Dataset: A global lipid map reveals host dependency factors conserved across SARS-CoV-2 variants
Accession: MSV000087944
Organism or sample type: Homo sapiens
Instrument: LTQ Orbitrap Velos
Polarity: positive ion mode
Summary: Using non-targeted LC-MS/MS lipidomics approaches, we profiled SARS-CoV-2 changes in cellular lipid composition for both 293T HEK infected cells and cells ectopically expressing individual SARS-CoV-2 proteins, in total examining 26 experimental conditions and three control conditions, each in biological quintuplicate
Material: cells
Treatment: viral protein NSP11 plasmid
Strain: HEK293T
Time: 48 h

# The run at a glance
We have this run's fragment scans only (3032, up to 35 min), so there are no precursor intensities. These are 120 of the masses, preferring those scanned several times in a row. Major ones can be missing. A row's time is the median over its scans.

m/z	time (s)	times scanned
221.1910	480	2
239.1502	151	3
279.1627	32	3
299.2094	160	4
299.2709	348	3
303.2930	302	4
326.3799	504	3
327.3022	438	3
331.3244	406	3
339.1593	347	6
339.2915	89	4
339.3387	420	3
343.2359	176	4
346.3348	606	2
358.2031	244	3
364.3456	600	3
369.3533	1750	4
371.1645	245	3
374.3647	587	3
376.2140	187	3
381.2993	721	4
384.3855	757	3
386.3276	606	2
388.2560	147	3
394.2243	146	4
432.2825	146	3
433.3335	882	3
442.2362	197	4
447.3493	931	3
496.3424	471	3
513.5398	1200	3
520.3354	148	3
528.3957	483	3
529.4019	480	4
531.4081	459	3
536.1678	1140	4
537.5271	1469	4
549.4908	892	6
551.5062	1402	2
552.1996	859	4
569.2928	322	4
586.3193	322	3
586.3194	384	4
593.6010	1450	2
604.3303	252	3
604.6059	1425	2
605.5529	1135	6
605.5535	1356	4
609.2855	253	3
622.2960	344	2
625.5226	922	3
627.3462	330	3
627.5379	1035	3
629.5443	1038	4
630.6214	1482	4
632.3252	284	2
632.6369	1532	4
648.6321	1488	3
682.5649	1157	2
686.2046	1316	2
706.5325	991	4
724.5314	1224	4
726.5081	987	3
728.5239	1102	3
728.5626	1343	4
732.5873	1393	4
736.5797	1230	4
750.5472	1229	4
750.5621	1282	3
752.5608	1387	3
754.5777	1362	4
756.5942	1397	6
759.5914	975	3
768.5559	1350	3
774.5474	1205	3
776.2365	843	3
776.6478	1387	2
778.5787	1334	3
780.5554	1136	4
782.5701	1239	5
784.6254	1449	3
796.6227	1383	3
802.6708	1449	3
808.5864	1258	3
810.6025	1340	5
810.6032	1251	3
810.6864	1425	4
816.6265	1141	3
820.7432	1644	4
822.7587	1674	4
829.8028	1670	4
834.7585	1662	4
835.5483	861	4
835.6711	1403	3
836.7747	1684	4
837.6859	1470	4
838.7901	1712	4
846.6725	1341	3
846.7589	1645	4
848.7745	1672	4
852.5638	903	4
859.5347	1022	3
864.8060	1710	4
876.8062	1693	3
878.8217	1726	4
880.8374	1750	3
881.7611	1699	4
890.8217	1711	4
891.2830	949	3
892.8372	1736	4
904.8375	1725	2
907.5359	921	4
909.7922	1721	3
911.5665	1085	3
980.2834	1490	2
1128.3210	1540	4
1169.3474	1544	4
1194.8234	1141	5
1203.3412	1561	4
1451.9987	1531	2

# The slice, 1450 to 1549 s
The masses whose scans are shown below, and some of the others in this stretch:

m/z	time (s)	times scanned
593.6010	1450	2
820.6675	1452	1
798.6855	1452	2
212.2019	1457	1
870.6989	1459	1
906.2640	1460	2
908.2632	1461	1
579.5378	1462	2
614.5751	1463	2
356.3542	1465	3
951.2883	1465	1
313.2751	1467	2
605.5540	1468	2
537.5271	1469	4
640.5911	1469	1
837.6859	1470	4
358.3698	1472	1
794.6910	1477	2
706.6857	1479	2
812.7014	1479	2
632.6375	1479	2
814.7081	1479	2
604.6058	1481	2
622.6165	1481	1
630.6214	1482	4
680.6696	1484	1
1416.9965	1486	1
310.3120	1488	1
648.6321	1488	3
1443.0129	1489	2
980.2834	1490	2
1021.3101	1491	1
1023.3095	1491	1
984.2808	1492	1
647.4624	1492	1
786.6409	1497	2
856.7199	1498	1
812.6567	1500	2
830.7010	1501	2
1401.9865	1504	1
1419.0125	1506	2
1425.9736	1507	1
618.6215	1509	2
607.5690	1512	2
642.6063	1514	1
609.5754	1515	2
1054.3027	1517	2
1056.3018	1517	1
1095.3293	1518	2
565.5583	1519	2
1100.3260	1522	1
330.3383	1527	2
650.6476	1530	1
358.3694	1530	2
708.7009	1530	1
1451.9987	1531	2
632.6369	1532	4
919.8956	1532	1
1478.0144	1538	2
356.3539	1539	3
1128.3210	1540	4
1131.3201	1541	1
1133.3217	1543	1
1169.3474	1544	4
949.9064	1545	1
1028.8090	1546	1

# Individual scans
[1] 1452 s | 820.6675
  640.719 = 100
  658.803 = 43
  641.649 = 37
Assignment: Ion formula probably C47H91NNaO8+. Another ion of the same compound would help confirm this.

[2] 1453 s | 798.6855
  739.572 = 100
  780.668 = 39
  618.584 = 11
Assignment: Ion formula probably C47H92NO8+. This scan alone may not settle the call. Some main peaks are unassigned, so the spectrum may be mixed.

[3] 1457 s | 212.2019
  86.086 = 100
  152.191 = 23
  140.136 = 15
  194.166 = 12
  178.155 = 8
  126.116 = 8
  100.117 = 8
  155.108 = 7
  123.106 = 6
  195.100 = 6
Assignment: Ion formula probably C13H26NO+. This scan alone may not settle the call. Some main peaks are unassigned, so the spectrum may be mixed.

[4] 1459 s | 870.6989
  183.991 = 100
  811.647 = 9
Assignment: Ion formula C50H97NO8P+; adduct and structure open. This scan alone may not settle the call.

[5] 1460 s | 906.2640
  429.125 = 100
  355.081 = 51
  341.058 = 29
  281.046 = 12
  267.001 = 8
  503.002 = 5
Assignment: Reads as siloxane background ion. This scan alone may not settle the call.

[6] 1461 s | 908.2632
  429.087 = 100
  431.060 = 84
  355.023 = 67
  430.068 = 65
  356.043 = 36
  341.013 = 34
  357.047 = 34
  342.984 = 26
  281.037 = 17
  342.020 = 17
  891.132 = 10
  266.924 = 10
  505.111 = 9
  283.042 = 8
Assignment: Reads as siloxane background ion. This scan alone may not settle the call.

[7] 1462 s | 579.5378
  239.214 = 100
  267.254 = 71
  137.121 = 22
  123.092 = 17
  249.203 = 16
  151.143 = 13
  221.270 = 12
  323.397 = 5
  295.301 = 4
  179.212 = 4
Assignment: Ion formula C37H71O4+; adduct and structure open. This scan alone may not settle the call. Some main peaks are unassigned, so the spectrum may be mixed.

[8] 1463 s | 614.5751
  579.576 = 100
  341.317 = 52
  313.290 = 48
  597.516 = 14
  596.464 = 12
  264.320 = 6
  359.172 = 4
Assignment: Ion formula probably C37H76NO5+. This scan alone may not settle the call.

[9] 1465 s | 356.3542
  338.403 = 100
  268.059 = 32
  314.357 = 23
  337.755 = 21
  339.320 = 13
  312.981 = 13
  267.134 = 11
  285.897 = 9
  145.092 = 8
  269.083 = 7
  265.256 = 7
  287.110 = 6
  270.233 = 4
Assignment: Ion formula probably C22H46NO2+. Some main peaks are unassigned, so the spectrum may be mixed.

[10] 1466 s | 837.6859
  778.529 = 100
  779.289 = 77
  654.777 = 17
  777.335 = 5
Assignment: Ion formula C47H95N2NaO6P+; adduct and structure open. This scan alone may not settle the call. Some main peaks are unassigned, so the spectrum may be mixed.

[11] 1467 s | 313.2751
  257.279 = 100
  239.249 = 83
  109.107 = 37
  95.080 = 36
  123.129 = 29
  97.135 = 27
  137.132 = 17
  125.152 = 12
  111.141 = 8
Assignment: Ion formula probably C19H37O3+. This scan alone may not settle the call. Some main peaks are unassigned, so the spectrum may be mixed.

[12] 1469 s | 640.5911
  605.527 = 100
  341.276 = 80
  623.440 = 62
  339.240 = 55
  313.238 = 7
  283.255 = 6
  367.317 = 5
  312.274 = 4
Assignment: Ion formula probably C39H78NO5+. Some main peaks are unassigned, so the spectrum may be mixed.

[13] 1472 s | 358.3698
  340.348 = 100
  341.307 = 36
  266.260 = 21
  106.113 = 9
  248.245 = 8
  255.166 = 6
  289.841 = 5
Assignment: Ion formula probably C22H48NO2+. This scan alone may not settle the call.

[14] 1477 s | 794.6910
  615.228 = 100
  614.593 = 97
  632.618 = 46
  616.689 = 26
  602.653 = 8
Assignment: Ion formula C48H92NO7+; adduct and structure open. This scan alone may not settle the call.

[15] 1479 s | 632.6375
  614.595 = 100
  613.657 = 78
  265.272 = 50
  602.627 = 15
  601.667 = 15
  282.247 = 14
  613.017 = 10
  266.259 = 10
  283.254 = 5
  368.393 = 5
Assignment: Ion formula C42H82NO2+; adduct and structure open. This scan alone may not settle the call. Some main peaks are unassigned, so the spectrum may be mixed.

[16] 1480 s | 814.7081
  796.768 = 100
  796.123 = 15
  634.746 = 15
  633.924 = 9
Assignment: Ion formula probably C48H94NO8+. What was isolated is the M+2 isotope of that ion.

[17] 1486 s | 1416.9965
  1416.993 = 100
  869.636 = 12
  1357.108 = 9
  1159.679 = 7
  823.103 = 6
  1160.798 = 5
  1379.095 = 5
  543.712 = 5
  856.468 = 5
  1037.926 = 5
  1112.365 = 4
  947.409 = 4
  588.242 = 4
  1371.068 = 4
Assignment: Ion formula probably C77H144NO17P2+. This scan alone may not settle the call.

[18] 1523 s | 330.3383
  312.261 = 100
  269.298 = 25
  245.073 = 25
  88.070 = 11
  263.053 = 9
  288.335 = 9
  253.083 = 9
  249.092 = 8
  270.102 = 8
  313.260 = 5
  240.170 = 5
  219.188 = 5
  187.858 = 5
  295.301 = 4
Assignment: Ion formula probably C20H44NO2+. Some main peaks are unassigned, so the spectrum may be mixed.

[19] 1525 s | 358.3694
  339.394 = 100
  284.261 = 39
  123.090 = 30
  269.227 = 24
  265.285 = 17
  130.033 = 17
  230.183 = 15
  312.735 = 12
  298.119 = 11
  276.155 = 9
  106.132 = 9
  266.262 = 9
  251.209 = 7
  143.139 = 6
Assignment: Ion formula C22H48NO2+; adduct and structure open. This scan alone may not settle the call.

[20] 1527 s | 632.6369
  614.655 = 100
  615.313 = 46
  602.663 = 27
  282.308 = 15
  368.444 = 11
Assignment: Ion formula C42H82NO2+; adduct and structure open. This scan alone may not settle the call. Some main peaks are unassigned, so the spectrum may be mixed.

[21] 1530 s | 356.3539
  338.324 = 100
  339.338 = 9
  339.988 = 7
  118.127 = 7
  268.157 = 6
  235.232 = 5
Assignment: Ion formula probably C22H46NO2+. Some main peaks are unassigned, so the spectrum may be mixed.

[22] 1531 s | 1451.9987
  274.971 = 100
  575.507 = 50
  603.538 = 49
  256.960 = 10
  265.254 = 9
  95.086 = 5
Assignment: Likely formula C79H146O17P2 ([M+Na]+, ion C79H146NaO17P2+). Likely class: Glycerophospholipids.
Peak formulas, by exact mass:
274.971 C3H10NaO9P2+
265.254 C18H33O+
256.960 C3H8NaO8P2+
95.086 C7H11+

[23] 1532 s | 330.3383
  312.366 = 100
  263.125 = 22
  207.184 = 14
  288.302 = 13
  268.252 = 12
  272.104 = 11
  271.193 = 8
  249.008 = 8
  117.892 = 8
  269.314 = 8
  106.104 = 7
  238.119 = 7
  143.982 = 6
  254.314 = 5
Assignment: Ion formula probably C20H44NO2+. Some main peaks are unassigned, so the spectrum may be mixed.

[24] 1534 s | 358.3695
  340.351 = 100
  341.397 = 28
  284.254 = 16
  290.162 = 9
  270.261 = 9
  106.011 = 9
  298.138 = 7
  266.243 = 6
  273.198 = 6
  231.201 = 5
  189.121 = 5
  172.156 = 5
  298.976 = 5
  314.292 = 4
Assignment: Ion formula probably C22H48NO2+. This scan alone may not settle the call.

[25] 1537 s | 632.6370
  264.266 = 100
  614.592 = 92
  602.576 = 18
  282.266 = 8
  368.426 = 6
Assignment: Ion formula probably C42H82NO2+. Some main peaks are unassigned, so the spectrum may be mixed.

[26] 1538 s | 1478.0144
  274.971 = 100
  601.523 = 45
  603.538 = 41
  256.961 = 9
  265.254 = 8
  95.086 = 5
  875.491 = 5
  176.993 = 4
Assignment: Tentatively the lipid CL 72:5 (C81H148O17P2, [M+Na]+).
Peak formulas, by exact mass:
274.971 C3H10NaO9P2+
265.254 C18H33O+
256.961 C3H8NaO8P2+
176.993 C3H7NaO5P+
95.086 C7H11+

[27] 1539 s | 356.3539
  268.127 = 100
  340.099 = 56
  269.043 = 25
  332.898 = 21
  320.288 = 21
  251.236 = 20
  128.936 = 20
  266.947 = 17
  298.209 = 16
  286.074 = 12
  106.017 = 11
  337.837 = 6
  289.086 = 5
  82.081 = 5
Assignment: Ion formula C22H46NO2+; adduct and structure open. This scan alone may not settle the call. Some main peaks are unassigned, so the spectrum may be mixed.

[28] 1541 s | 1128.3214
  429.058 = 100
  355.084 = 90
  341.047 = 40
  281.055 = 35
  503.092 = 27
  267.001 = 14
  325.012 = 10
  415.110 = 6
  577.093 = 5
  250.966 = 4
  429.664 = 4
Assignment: Reads as siloxane background ion. This scan alone may not settle the call.

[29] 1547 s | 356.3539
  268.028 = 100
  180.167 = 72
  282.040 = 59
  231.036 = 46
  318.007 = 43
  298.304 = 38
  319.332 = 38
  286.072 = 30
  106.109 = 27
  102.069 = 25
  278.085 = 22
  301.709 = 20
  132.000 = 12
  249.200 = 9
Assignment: Ion formula probably C22H46NO2+. This scan alone may not settle the call. Some main peaks are unassigned, so the spectrum may be mixed.

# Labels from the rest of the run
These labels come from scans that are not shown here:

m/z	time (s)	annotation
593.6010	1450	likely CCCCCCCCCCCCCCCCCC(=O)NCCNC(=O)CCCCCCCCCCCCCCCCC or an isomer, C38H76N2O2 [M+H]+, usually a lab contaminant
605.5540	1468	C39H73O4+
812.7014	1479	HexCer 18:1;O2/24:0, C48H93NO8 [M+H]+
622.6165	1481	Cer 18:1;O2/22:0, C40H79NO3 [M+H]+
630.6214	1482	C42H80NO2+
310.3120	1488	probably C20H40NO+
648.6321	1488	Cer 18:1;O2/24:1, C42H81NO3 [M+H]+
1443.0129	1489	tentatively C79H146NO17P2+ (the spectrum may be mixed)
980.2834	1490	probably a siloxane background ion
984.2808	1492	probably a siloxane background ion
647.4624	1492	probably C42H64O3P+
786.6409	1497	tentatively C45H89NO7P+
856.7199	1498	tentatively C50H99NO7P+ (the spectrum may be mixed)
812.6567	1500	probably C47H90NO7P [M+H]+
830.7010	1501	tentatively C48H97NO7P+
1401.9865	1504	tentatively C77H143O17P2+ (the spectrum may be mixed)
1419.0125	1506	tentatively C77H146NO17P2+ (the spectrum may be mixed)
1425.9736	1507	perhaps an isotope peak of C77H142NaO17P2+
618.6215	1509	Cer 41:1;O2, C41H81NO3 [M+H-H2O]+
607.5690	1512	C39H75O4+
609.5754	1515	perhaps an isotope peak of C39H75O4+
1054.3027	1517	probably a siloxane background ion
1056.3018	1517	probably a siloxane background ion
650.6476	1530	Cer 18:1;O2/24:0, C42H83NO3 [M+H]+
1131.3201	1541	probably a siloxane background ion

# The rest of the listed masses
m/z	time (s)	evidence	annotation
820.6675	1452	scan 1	tentatively C47H91NNaO8+
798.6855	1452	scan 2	tentatively C47H92NO8+ (the spectrum may be mixed)
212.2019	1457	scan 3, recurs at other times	tentatively C13H26NO+ (the spectrum may be mixed) (perhaps background, or a peak's tail)
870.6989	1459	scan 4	probably C50H97NO8P+
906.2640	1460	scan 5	probably a siloxane background ion
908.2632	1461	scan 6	probably a siloxane background ion
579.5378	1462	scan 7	probably C37H71O4+ (the spectrum may be mixed)
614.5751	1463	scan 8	tentatively C37H76NO5+
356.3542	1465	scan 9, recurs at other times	tentatively C22H46NO2+ (the spectrum may be mixed) (perhaps background, or a peak's tail)
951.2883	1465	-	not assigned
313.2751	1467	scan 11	tentatively C19H37O3+ (the spectrum may be mixed)
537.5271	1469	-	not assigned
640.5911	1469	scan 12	tentatively C39H78NO5+ (the spectrum may be mixed)
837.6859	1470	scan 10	probably C47H95N2NaO6P+ (the spectrum may be mixed)
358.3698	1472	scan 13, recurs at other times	tentatively C22H48NO2+ (perhaps background, or a peak's tail)
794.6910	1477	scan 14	probably C48H92NO7+
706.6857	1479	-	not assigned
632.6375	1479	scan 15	probably C42H82NO2+ (the spectrum may be mixed)
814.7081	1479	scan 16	perhaps an isotope peak of C48H94NO8+
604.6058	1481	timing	probably [M+H-H2O]+ of the molecule that gives 622.6165 (Cer 18:1;O2/22:0)
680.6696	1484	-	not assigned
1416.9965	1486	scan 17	tentatively C77H144NO17P2+
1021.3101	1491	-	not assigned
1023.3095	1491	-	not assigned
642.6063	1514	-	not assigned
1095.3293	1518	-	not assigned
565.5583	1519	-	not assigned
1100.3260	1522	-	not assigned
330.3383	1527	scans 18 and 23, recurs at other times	tentatively C20H44NO2+ (the spectrum may be mixed) (perhaps background, or a peak's tail)
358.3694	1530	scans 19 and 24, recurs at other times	probably C22H48NO2+ (perhaps background, or a peak's tail)
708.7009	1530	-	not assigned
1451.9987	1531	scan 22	probably C79H146O17P2 [M+Na]+
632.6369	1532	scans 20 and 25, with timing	probably [M+H-H2O]+ of the molecule that gives 650.6476 (Cer 18:1;O2/24:0)
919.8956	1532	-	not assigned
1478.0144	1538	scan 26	tentatively CL 72:5, C81H148O17P2 [M+Na]+
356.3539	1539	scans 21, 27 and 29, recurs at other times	tentatively C22H46NO2+ (the spectrum may be mixed) (perhaps background, or a peak's tail)
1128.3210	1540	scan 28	probably a siloxane background ion
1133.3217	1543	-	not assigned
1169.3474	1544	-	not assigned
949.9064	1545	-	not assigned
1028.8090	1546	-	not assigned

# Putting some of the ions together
- At 1481 s, 2 masses probably come from one molecule, Cer 18:1;O2/22:0 (C40H79NO3): 622.6165 [M+H]+ and 604.6058 [M+H-H2O]+.
- At 1530 s, 2 masses probably come from one molecule, Cer 18:1;O2/24:0 (C42H83NO3): 650.6476 [M+H]+ and 632.6369 [M+H-H2O]+.